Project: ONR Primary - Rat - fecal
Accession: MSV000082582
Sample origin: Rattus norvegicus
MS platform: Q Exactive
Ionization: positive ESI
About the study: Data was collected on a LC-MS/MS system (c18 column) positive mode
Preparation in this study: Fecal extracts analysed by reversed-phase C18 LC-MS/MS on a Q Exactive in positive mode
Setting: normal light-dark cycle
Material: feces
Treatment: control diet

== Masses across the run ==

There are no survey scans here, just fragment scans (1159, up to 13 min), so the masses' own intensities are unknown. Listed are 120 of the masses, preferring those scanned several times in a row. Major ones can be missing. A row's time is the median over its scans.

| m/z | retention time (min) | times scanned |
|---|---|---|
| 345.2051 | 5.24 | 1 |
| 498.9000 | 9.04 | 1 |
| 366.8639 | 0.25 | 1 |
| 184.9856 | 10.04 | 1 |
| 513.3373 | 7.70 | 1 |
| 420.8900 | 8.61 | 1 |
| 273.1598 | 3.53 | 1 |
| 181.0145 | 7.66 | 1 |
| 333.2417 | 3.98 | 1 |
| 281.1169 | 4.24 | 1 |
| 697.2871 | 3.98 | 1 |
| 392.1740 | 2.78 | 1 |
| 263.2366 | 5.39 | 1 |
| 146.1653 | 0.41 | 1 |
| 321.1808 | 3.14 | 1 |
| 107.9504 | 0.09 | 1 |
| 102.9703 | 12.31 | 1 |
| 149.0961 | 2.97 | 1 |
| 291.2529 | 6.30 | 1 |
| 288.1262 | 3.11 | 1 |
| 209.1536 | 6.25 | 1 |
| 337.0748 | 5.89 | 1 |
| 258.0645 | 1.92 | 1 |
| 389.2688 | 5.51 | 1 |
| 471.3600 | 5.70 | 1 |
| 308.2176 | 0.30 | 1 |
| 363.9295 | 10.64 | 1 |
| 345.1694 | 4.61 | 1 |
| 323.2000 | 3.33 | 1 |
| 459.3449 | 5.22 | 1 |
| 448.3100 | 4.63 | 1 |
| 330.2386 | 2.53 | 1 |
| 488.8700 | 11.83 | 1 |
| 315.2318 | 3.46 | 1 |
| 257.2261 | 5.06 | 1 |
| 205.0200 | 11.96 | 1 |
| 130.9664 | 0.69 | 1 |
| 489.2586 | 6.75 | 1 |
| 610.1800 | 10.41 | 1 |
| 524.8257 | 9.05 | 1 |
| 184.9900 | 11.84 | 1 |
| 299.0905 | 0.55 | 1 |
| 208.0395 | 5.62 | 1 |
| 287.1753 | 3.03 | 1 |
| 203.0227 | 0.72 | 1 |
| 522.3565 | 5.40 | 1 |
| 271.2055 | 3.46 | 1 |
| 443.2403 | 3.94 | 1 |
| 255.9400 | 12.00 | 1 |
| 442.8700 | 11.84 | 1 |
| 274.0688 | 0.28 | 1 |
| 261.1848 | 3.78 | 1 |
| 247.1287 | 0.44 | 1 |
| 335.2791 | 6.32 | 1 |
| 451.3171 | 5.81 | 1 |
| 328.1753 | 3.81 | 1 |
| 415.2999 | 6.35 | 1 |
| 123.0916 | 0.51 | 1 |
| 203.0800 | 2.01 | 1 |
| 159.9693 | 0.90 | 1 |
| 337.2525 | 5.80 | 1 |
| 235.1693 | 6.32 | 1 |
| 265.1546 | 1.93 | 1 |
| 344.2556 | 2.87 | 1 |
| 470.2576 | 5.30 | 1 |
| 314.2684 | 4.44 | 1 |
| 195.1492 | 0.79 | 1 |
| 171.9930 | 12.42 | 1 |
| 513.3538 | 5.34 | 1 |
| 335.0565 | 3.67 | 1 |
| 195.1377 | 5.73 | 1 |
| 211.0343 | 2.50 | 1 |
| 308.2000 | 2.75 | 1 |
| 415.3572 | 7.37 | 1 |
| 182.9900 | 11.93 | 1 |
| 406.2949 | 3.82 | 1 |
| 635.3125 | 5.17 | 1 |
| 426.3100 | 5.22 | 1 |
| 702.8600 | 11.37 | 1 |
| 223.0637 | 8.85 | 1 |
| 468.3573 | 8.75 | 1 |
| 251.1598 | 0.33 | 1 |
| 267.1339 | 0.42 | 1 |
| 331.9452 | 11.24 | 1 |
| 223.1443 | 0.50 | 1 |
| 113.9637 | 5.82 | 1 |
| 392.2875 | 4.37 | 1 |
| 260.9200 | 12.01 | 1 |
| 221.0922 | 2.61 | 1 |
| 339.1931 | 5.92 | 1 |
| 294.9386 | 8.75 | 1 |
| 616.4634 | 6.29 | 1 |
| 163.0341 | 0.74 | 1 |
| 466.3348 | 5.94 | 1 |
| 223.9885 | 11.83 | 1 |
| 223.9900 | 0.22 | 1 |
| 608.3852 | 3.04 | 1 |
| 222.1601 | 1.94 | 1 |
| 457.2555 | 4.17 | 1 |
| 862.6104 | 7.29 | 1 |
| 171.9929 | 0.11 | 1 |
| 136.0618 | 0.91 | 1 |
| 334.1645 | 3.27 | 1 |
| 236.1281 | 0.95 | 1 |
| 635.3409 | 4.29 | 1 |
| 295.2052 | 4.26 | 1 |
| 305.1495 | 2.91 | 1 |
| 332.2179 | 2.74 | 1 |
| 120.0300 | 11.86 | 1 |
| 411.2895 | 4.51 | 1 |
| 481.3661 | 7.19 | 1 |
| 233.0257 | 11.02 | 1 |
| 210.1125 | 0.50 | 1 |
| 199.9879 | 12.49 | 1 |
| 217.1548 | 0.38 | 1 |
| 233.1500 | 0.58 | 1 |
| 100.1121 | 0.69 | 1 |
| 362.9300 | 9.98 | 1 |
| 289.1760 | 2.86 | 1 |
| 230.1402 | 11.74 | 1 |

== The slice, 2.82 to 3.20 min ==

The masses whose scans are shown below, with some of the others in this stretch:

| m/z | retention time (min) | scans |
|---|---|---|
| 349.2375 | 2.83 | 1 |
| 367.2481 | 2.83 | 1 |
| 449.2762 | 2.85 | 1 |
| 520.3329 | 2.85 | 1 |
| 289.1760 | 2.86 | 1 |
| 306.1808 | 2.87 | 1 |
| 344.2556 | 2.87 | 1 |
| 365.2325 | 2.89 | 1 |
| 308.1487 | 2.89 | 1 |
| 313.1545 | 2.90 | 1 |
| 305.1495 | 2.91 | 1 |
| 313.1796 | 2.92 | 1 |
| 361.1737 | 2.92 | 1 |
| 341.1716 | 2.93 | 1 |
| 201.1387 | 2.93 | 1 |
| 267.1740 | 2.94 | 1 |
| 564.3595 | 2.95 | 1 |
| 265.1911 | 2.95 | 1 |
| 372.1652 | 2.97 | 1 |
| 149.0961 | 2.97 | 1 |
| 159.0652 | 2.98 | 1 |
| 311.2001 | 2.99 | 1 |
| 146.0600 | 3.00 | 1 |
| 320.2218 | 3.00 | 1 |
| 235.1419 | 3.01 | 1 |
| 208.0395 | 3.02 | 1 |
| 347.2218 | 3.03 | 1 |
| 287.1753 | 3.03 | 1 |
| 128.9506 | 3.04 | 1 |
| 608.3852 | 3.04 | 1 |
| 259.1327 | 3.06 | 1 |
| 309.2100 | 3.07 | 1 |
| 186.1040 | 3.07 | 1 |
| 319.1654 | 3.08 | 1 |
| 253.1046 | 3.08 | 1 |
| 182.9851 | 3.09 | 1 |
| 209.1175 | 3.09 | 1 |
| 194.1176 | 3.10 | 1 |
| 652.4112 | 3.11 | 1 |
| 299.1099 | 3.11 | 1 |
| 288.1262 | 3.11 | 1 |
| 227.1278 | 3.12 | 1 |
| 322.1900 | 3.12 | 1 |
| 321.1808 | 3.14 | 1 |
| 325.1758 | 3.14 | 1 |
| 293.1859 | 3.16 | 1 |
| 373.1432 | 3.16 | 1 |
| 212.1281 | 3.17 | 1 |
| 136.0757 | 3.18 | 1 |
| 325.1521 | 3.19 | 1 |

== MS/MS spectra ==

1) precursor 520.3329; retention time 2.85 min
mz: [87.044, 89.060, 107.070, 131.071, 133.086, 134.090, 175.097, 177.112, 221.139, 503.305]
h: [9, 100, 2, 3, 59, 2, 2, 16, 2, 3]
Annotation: [M+NH4]+ of undecaethylene glycol (C22H46O12); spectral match. OCCOCCOCCOCCOCCOCCOCCOCCOCCOCCOCCO. Class: Organooxygen compounds.
Assigned peaks:
- 503.305 C22H47O12+ (loss of NH3)
- 221.139 C10H21O5+
- 177.112 C8H17O4+
- 175.097 C8H15O4+
- 133.086 C6H13O3+
- 131.071 C6H11O3+
- 89.060 C4H9O2+
- 87.044 C4H7O2+

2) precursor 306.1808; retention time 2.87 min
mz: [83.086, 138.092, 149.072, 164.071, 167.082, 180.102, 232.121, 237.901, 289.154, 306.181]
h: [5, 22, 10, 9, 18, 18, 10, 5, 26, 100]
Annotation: Best ion formula, uncertain: C16H24N3O3+.
Assigned peaks:
- 306.181 C16H24N3O3+ (precursor)
- 289.154 C16H21N2O3+ (loss of NH3)
- 232.121 C13H16N2O2+•
- 180.102 C10H14NO2+ (loss of C6H10N2O)
- 167.082 C8H11N2O2+ (loss of C8H13NO)
- 164.071 C9H10NO2+ (loss of C7H14N2O)
- 149.072 C8H9N2O+ (loss of C8H15NO2)
- 138.092 C8H12NO+ (loss of C8H12N2O2)
- 83.086 C6H11+

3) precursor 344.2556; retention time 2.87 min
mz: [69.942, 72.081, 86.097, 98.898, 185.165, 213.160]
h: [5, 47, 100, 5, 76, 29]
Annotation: Ion C17H34N3O4+, likely [M+H]+ of C17H33N3O4; structure open. Likely class: Polypeptides.
Possible structures for C17H33N3O4 [M+H]+ (probability):
- Val-Ile-Ile, CCC(C)C(NC(=O)C(NC(=O)C(N)C(C)C)C(C)CC)C(=O)O, p=6%
- Val-Ile-Leu, CCC(C)C(NC(=O)C(N)C(C)C)C(=O)NC(CC(C)C)C(=O)O, p=4%
- Val-Leu-Ile, CCC(C)C(NC(=O)C(CC(C)C)NC(=O)C(N)C(C)C)C(=O)O, p=3%
- other, p=87%
Assigned peaks:
- 213.160 C11H21N2O2+ (loss of C6H13NO2)
- 185.165 C10H21N2O+ (loss of C7H13NO3)
- 86.097 C5H12N+
- 72.081 C4H10N+

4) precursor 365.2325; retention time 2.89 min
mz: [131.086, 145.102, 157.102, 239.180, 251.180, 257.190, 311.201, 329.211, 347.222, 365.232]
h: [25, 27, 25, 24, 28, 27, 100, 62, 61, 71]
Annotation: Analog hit: a known compound | CC(CCC(=O)O)C1CCC2C3C(=O)C(O)C4CC(O)CCC4(C)C3CCC12C | [M+H]+ | delta -42.0470 | -C3H6. Formula C21H32O5, [M+H]+. The formula is firmer than the structure.
Assigned peaks:
- 365.232 C21H33O5+ (precursor)
- 347.222 C21H31O4+ (loss of H2O)
- 329.211 C21H29O3+ (loss of 2 H2O)
- 311.201 C21H27O2+ (loss of 3 H2O)
- 251.180 C19H23+
- 239.180 C18H23+
- 157.102 C12H13+
- 145.102 C11H13+
- 131.086 C10H11+

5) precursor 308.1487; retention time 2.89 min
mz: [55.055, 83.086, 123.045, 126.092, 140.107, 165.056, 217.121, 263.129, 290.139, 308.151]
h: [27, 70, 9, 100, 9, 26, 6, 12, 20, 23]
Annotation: The ion is C16H22NO5+.
Assigned peaks:
- 308.151 C16H22NO5+ (precursor)
- 290.139 C16H20NO4+ (loss of H2O)
- 263.129 C15H19O4+ (loss of CH3NO)
- 165.056 C9H9O3+ (loss of C7H13NO2)
- 140.107 C8H14NO+ (loss of C8H8O4)
- 126.092 C7H12NO+ (loss of C9H10O4)
- 123.045 C7H7O2+ (loss of C9H15NO3)
- 83.086 C6H11+
- 55.055 C4H7+

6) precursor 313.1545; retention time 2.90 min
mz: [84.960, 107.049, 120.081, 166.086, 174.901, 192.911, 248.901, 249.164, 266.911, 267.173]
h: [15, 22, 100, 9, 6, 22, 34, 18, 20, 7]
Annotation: Likely Phe-Phe, NC(Cc1ccccc1)C(=O)NC(Cc1ccccc1)C(=O)O or a close isomer (C18H20N2O3, [M+H]+). Likely class: Carboxylic acids and derivatives.
Assigned peaks:
- 166.086 C9H12NO2+ (loss of C9H9NO)
- 120.081 C8H10N+ (loss of C10H11NO3)
- 107.049 C7H7O+

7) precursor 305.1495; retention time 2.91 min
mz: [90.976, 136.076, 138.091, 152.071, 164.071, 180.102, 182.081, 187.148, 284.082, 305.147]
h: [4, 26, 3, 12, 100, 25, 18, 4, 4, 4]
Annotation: The ion is C16H21N2O4+. Likely class: Pyridines and derivatives.
Assigned peaks:
- 305.147 C16H21N2O4+ (precursor)
- 182.081 C9H12NO3+ (loss of C7H9NO)
- 180.102 C10H14NO2+ (loss of C6H7NO2)
- 164.071 C9H10NO2+ (loss of C7H11NO2)
- 152.071 C8H10NO2+ (loss of C8H11NO2)
- 136.076 C8H10NO+ (loss of C8H11NO3)

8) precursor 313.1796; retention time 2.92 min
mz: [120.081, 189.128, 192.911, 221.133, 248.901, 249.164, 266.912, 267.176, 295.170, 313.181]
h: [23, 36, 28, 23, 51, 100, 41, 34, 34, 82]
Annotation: Neutral losses: H2O to 295.170, CH2O2 + H2O to 249.164. Fragments with one fitting formula: 120.081 C8H10N+. Possible markers: 120.081 (phenylalanine immonium). Formula: undetermined. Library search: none.

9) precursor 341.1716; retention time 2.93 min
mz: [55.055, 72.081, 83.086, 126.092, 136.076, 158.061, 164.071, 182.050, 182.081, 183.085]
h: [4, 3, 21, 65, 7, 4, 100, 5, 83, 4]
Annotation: Best ion formula, uncertain: C16H25N2O6+. This scan alone may not settle the call.
Assigned peaks:
- 182.081 C9H12NO3+ (loss of C7H13NO3)
- 164.071 C9H10NO2+ (loss of C7H15NO4)
- 136.076 C8H10NO+
- 126.092 C7H12NO+
- 83.086 C6H11+
- 55.055 C4H7+

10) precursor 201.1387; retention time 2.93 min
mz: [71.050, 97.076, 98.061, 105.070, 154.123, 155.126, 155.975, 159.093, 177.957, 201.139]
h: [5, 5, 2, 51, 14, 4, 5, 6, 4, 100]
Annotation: Best ion formula, uncertain: C13H17N2+. This spectrum alone may not be enough to confirm it.
Assigned peaks:
- 201.139 C13H17N2+ (precursor)
- 159.093 C10H11N2+ (loss of C3H6)
- 105.070 C8H9+ (loss of C5H8N2)
- 97.076 C5H9N2+ (loss of C8H8)

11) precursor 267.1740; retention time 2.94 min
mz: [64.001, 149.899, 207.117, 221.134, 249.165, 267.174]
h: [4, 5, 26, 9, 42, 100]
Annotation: The ion is C19H23O+.
Assigned peaks:
- 267.174 C19H23O+ (precursor)
- 249.165 C19H21+ (loss of H2O)
- 221.134 C17H17+ (loss of C2H6O)
- 207.117 C16H15+ (loss of C3H8O)

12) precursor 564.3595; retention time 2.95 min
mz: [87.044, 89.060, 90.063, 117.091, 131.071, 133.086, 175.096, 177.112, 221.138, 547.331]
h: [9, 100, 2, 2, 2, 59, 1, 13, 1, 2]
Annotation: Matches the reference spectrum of dodecaethylene glycol. Formula C24H50O13, ion [M+NH4]+, structure OCCOCCOCCOCCOCCOCCOCCOCCOCCOCCOCCOCCO. Compound class: Organic oxygen compounds > Organooxygen compounds.
Assigned peaks:
- 547.331 C24H51O13+ (loss of NH3)
- 221.138 C10H21O5+
- 177.112 C8H17O4+
- 133.086 C6H13O3+
- 131.071 C6H11O3+
- 117.091 C6H13O2+
- 89.060 C4H9O2+
- 87.044 C4H7O2+

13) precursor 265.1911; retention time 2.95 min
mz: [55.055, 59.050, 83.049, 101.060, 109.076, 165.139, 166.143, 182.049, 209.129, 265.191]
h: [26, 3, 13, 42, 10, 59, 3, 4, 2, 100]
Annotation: Best ion formula, uncertain: C15H25N2O2+.
Assigned peaks:
- 265.191 C15H25N2O2+ (precursor)
- 165.139 C10H17N2+ (loss of C5H8O2)
- 109.076 C6H9N2+ (loss of C9H16O2)
- 101.060 C5H9O2+ (loss of C10H16N2)
- 83.049 C5H7O+ (loss of C10H18N2O)
- 59.050 C3H7O+
- 55.055 C4H7+

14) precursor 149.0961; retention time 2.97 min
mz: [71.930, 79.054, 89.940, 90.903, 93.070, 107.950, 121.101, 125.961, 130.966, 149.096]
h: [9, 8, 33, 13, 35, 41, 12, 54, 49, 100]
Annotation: The ion is C10H13O+. This scan alone may not settle the call.

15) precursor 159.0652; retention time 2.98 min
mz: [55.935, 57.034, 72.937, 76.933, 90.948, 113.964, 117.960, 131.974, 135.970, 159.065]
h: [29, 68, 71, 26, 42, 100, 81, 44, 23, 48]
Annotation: Best ion formula, uncertain: C7H11O4+. This scan alone may not settle the call. Much of the strong signal is not assigned to this ion.

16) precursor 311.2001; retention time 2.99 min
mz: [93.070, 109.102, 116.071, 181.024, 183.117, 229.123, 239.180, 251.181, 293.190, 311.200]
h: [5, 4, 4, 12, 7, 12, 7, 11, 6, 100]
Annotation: The ion is C21H27O2+. This scan alone may not settle the call.
Assigned peaks:
- 311.200 C21H27O2+ (precursor)
- 293.190 C21H25O+ (loss of H2O)
- 251.181 C19H23+ (loss of C2H4O2)
- 239.180 C18H23+ (loss of C3H4O2)
- 229.123 C15H17O2+ (loss of C6H10)
- 183.117 C14H15+ (loss of C7H12O2)
- 109.102 C8H13+
- 93.070 C7H9+

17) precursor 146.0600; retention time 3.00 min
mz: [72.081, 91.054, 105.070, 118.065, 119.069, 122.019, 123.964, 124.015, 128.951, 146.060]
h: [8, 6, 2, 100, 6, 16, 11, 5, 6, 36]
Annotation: The ion is C9H8NO+. Likely class: Indoles and derivatives.
Assigned peaks:
- 146.060 C9H8NO+ (precursor)
- 118.065 C8H8N+ (loss of CO)
- 91.054 C7H7+ (loss of C2HNO)

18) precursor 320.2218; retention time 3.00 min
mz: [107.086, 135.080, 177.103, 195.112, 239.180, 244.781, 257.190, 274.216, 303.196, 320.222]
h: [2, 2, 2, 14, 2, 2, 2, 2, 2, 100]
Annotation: Best ion formula, uncertain: C19H30NO3+.

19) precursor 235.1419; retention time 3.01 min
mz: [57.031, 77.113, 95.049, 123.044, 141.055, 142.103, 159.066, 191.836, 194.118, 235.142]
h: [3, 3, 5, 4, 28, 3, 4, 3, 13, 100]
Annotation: Best ion formula, uncertain: C11H20N2NaO2+. This ion alone may not settle the call.
Assigned peaks:
- 235.142 C11H20N2NaO2+ (precursor)
- 194.118 C11H16NO2+
- 123.044 C7H7O2+
- 95.049 C6H7O+ (loss of C5H13N2NaO)

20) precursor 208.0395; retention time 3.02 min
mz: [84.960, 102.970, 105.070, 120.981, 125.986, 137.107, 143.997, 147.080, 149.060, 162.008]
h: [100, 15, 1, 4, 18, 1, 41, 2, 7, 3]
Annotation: Probably not a sample metabolite as such: calcium adduct ion, CaC7H10N3O2+.

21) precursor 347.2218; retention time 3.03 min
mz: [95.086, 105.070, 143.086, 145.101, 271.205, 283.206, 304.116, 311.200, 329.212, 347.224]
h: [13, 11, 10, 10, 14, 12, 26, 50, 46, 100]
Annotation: The ion is C21H31O4+. Likely class: Steroids and steroid derivatives.
Assigned peaks:
- 347.224 C21H31O4+ (precursor)
- 329.212 C21H29O3+ (loss of H2O)
- 311.200 C21H27O2+ (loss of 2 H2O)
- 283.206 C20H27O+ (loss of CH2O2 + H2O)
- 271.205 C19H27O+ (loss of C2H4O3)
- 145.101 C11H13+
- 143.086 C11H11+
- 105.070 C8H9+
- 95.086 C7H11+

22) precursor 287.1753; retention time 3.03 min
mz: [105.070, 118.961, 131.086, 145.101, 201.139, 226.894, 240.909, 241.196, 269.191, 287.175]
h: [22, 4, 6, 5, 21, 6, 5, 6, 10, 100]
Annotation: Ion C17H23N2O2+, likely [M+H]+ of C17H22N2O2; structure open.
Assigned peaks:
- 287.175 C17H23N2O2+ (precursor)
- 201.139 C13H17N2+ (loss of C4H6O2)
- 145.101 C11H13+ (loss of C6H10N2O2)
- 131.086 C10H11+ (loss of C7H12N2O2)
- 105.070 C8H9+ (loss of C9H14N2O2)

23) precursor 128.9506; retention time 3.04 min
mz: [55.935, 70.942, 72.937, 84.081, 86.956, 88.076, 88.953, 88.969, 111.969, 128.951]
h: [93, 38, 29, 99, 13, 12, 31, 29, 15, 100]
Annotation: Likely inorganic or metal-containing ion.

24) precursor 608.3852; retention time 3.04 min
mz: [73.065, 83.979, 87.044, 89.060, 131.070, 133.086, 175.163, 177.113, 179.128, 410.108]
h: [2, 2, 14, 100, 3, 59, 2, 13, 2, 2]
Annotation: Tentative: HO-PEG13-OH (C26H54O14, [M+NH4]+), OCCOCCOCCOCCOCCOCCOCCOCCOCCOCCOCCOCCOCCO, or a close isomer.
Assigned peaks:
- 179.128 C8H19O4+
- 177.113 C8H17O4+
- 133.086 C6H13O3+
- 89.060 C4H9O2+
- 87.044 C4H7O2+
- 73.065 C4H9O+

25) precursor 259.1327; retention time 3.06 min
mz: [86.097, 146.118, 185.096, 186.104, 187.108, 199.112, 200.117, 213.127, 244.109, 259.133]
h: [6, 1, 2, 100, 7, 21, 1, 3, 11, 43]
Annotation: The ion is C16H19O3+.
Assigned peaks:
- 259.133 C16H19O3+ (precursor)
- 244.109 C15H16O3+•
- 199.112 C14H15O+ (loss of C2H4O2)
- 186.104 C13H14O+•

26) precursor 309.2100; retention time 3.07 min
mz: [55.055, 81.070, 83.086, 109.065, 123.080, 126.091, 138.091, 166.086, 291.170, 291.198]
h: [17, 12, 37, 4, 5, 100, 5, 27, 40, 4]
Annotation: Fragments with one fitting formula: 83.086 C6H11+, 81.070 C6H9+, 55.055 C4H7+. Formula: undetermined. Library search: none.

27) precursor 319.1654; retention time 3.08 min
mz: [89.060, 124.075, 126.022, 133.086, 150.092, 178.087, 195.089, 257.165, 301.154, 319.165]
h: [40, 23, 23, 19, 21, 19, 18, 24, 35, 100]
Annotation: Best ion formula, uncertain: C17H23N2O4+.
Assigned peaks:
- 319.165 C17H23N2O4+ (precursor)
- 301.154 C17H21N2O3+ (loss of H2O)
- 257.165 C16H21N2O+ (loss of CH2O3)
- 195.089 C10H13NO3+•
- 178.087 C10H12NO2+ (loss of C7H11NO2)
- 150.092 C9H12NO+ (loss of C8H11NO3)
- 124.075 C7H10NO+ (loss of C10H13NO3)

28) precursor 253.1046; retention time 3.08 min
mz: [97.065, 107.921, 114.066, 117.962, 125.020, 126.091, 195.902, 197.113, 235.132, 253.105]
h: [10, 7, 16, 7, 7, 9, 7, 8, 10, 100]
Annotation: Best ion formula, uncertain: C11H18NaO5+. This ion alone may not settle the call.

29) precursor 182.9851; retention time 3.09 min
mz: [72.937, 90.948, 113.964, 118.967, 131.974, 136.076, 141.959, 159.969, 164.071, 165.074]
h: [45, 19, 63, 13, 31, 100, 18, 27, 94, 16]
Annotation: Probably not a sample metabolite as such: iron adduct ion, FeC5H7N2O2+. This scan alone may not settle the call.

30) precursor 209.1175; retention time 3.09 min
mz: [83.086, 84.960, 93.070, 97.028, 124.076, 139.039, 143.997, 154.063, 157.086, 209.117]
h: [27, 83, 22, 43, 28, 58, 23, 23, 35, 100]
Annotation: The ion is C12H17O3+.
Assigned peaks:
- 209.117 C12H17O3+ (precursor)
- 157.086 C8H13O3+ (loss of C4H4)
- 154.063 C8H10O3+•
- 139.039 C7H7O3+ (loss of C5H10)
- 97.028 C5H5O2+ (loss of C7H12O)
- 93.070 C7H9+ (loss of C5H8O3)
- 83.086 C6H11+ (loss of C6H6O3)

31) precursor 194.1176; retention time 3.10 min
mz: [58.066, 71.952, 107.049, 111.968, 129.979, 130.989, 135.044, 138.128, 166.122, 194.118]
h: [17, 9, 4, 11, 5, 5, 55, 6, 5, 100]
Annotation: Ion C11H16NO2+, likely [M]+ of C11H16NO2; structure open.
Possible structures for C11H16NO2 [M]+ (probability):
- (4-carboxyphenyl)methyl-trimethylazanium, C[N+](C)(C)Cc1ccc(C(=O)O)cc1, p=48%
- (3-carboxyphenyl)methyl-trimethylazanium, C[N+](C)(C)Cc1cccc(C(=O)O)c1, p=3%
- other, p=49%
Assigned peaks:
- 194.118 C11H16NO2+ (precursor)
- 166.122 C10H16NO+ (loss of CO)
- 138.128 C9H16N+ (loss of C2O2)
- 135.044 C8H7O2+ (loss of C3H9N)
- 107.049 C7H7O+ (loss of C4H9NO)
- 58.066 C3H8N+ (loss of C8H8O2)

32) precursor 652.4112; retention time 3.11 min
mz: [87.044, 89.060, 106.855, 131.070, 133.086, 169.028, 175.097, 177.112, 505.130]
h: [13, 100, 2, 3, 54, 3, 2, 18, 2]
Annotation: Tentative: HO-PEG14-OH (C28H58O15, [M+NH4]+), C(COCCOCCOCCOCCOCCOCCOCCO)OCCOCCOCCOCCOCCOCCO, or a close isomer.
Assigned peaks:
- 177.112 C8H17O4+
- 175.097 C8H15O4+
- 133.086 C6H13O3+
- 131.070 C6H11O3+
- 89.060 C4H9O2+
- 87.044 C4H7O2+

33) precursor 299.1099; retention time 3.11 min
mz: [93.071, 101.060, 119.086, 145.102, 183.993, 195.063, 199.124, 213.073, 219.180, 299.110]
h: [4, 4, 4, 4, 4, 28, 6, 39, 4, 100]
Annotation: [M+Na]+ of C12H20O7; best candidate, uncertain: 3R-[3R-(3R-Hydroxybutyryloxy)-butyryloxy)buteric acid, CC(O)CC(=O)OC(C)CC(=O)OC(C)CC(=O)O.
Possible structures for C12H20O7 [M+Na]+ (probability):
- 3R-[3R-(3R-Hydroxybutyryloxy)-butyryloxy)buteric acid, CC(O)CC(=O)OC(C)CC(=O)OC(C)CC(=O)O, p=67%
- other, p=33%
Assigned peaks:
- 299.110 C12H20NaO7+ (precursor)
- 213.073 C8H14NaO5+ (loss of C4H6O2)
- 195.063 C8H12NaO4+ (loss of C4H8O3)
- 145.102 C11H13+
- 119.086 C9H11+
- 101.060 C5H9O2+ (loss of C7H11NaO5)
- 93.071 C7H9+

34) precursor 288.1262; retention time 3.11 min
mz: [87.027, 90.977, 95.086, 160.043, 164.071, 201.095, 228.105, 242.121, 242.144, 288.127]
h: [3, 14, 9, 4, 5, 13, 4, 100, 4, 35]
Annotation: The ion is C13H22NO4S+. Likely class: Carboxylic acids and derivatives.
Assigned peaks:
- 288.127 C13H22NO4S+ (precursor)
- 242.121 C12H20NO2S+ (loss of CH2O2)
- 201.095 C10H17O2S+ (loss of C3H5NO2)
- 164.071 C9H10NO2+
- 95.086 C7H11+ (loss of C6H11NO4S)

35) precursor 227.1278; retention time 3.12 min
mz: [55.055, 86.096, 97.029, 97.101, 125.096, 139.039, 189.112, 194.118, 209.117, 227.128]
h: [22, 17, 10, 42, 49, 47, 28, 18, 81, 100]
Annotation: Ion C12H19O4+; neutral C12H18O4, RDBE 4; structure open.
Assigned peaks:
- 227.128 C12H19O4+ (precursor)
- 209.117 C12H17O3+ (loss of H2O)
- 189.112 C9H17O4+ (loss of C3H2)
- 139.039 C7H7O3+ (loss of C5H12O)
- 125.096 C8H13O+ (loss of C4H6O3)
- 97.101 C7H13+ (loss of C5H6O4)
- 97.029 C5H5O2+ (loss of C7H14O2)
- 55.055 C4H7+ (loss of C8H12O4)

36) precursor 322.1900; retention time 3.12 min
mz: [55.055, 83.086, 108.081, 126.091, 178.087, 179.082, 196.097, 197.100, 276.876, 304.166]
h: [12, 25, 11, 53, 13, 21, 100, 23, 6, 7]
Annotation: Fragments with one fitting formula: 126.091 C7H12NO+, 108.081 C7H10N+, 83.086 C6H11+, 55.055 C4H7+. Formula: undetermined. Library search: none.

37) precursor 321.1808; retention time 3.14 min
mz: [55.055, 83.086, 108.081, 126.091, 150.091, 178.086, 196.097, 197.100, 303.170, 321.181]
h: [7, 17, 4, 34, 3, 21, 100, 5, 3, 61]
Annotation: Best ion formula, uncertain: C17H25N2O4+.
Assigned peaks:
- 321.181 C17H25N2O4+ (precursor)
- 196.097 C10H14NO3+ (loss of C7H11NO)
- 178.086 C10H12NO2+ (loss of C7H13NO2)
- 126.091 C7H12NO+ (loss of C10H13NO3)
- 108.081 C7H10N+
- 83.086 C6H11+
- 55.055 C4H7+

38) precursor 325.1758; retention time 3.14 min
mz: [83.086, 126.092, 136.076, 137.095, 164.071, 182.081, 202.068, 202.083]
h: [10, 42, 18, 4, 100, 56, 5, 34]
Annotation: Best ion formula, uncertain: C19H26NaO3+. This ion alone may not settle the call. Much of the strong signal is not assigned to this ion.

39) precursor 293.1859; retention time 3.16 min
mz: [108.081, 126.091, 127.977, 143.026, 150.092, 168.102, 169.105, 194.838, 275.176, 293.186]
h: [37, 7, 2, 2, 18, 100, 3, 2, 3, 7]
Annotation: The ion is C16H25N2O3+.
Assigned peaks:
- 293.186 C16H25N2O3+ (precursor)
- 168.102 C9H14NO2+ (loss of C7H11NO)
- 150.092 C9H12NO+ (loss of C7H13NO2)
- 126.091 C7H12NO+ (loss of C9H13NO2)
- 108.081 C7H10N+ (loss of C9H15NO3)

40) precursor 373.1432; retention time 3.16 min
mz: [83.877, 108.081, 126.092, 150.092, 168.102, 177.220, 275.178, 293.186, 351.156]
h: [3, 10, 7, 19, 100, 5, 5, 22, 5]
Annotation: Neutral losses: SO3 to 293.186. Fragments with one fitting formula: 150.092 C9H12NO+, 126.092 C7H12NO+, 108.081 C7H10N+. Formula candidates: C16H25N2O6S+, score 0.08. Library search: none.

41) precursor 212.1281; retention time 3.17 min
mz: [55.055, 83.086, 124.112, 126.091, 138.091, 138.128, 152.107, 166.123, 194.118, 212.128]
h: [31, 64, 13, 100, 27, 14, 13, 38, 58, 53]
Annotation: Ion C11H18NO3+, likely [M+H]+ of C11H17NO3; structure open.
Assigned peaks:
- 212.128 C11H18NO3+ (precursor)
- 194.118 C11H16NO2+ (loss of H2O)
- 166.123 C10H16NO+ (loss of CH2O2)
- 152.107 C9H14NO+ (loss of C2H4O2)
- 138.128 C9H16N+ (loss of C2H2O3)
- 138.091 C8H12NO+ (loss of C3H6O2)
- 126.091 C7H12NO+ (loss of C4H6O2)
- 124.112 C8H14N+ (loss of C3H4O3)
- 83.086 C6H11+ (loss of C5H7NO3)
- 55.055 C4H7+ (loss of C7H11NO3)

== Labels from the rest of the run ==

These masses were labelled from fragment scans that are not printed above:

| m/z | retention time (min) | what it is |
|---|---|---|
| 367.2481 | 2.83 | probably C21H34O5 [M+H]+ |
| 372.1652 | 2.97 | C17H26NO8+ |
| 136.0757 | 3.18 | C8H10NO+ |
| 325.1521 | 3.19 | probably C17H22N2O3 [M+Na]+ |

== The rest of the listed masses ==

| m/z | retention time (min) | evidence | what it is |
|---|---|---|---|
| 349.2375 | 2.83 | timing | probably [M+H-H2O]+ of the molecule that gives 367.2481 (C21H34O5) |
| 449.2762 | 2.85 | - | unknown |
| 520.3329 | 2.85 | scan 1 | putatively undecaethylene glycol, C22H46O12 [M+NH4]+, usually a lab contaminant |
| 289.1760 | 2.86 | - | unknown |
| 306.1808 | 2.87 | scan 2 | tentatively C16H24N3O3+ |
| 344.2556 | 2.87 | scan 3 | probably C17H33N3O4 [M+H]+ |
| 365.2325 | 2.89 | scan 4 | probably C21H32O5 [M+H]+ |
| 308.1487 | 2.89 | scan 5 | C16H22NO5+ |
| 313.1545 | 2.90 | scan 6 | likely Phe-Phe or an isomer, C18H20N2O3 [M+H]+ |
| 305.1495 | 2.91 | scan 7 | C16H21N2O4+ |
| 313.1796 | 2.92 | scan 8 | unknown |
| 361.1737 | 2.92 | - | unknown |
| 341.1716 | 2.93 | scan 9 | tentatively C16H25N2O6+ |
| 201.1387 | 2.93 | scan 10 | tentatively C13H17N2+ |
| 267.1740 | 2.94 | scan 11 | C19H23O+ |
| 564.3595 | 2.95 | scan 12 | putatively dodecaethylene glycol, C24H50O13 [M+NH4]+, usually a lab contaminant |
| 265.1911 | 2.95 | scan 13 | tentatively C15H25N2O2+ |
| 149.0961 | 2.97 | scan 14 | probably C10H13O+ |
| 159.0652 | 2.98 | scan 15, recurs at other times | tentatively C7H11O4+ (the spectrum may be mixed) (perhaps background, or a peak's tail) |
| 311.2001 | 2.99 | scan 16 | probably C21H27O2+ |
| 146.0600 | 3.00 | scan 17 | C9H8NO+ |
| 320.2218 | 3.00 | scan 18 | tentatively C19H30NO3+ |
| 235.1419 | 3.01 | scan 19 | tentatively C11H20N2NaO2+ |
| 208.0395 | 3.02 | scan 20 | probably a calcium adduct ion |
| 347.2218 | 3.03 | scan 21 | C21H31O4+ |
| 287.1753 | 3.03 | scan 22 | probably C17H22N2O2 [M+H]+ |
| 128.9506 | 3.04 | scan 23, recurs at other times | probably an inorganic or metal-containing ion (perhaps background, or a peak's tail) |
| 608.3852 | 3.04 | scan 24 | tentatively HO-PEG13-OH or an isomer, C26H54O14 [M+NH4]+, usually a lab contaminant |
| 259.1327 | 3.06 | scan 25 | C16H19O3+ |
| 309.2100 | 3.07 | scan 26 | unknown |
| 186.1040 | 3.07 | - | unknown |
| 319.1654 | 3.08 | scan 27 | tentatively C17H23N2O4+ |
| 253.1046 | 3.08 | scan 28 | tentatively C11H18NaO5+ |
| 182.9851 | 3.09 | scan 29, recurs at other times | probably an iron adduct ion (perhaps background, or a peak's tail) |
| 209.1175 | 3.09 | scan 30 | C12H17O3+ |
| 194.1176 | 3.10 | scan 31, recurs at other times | probably C11H16NO2 [M]+ (perhaps background, or a peak's tail) |
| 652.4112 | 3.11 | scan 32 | tentatively HO-PEG14-OH or an isomer, C28H58O15 [M+NH4]+, usually a lab contaminant |
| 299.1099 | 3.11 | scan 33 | tentatively 3R-[3R-(3R-Hydroxybutyryloxy)-butyryloxy)buteric acid, C12H20O7 [M+Na]+ |
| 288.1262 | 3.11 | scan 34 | C13H22NO4S+ |
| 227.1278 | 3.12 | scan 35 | C12H19O4+ |
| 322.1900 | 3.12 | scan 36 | unknown |
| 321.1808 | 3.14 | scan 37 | tentatively C17H25N2O4+ |
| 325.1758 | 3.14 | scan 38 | tentatively C19H26NaO3+ (the spectrum may be mixed) |
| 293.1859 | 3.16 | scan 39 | C16H25N2O3+ |
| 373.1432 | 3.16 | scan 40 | unknown |
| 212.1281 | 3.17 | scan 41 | probably C11H17NO3 [M+H]+ |

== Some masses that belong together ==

- At 2.83 min, 2 masses probably come from one molecule, C21H34O5: 367.2481 [M+H]+ and 349.2375 [M+H-H2O]+.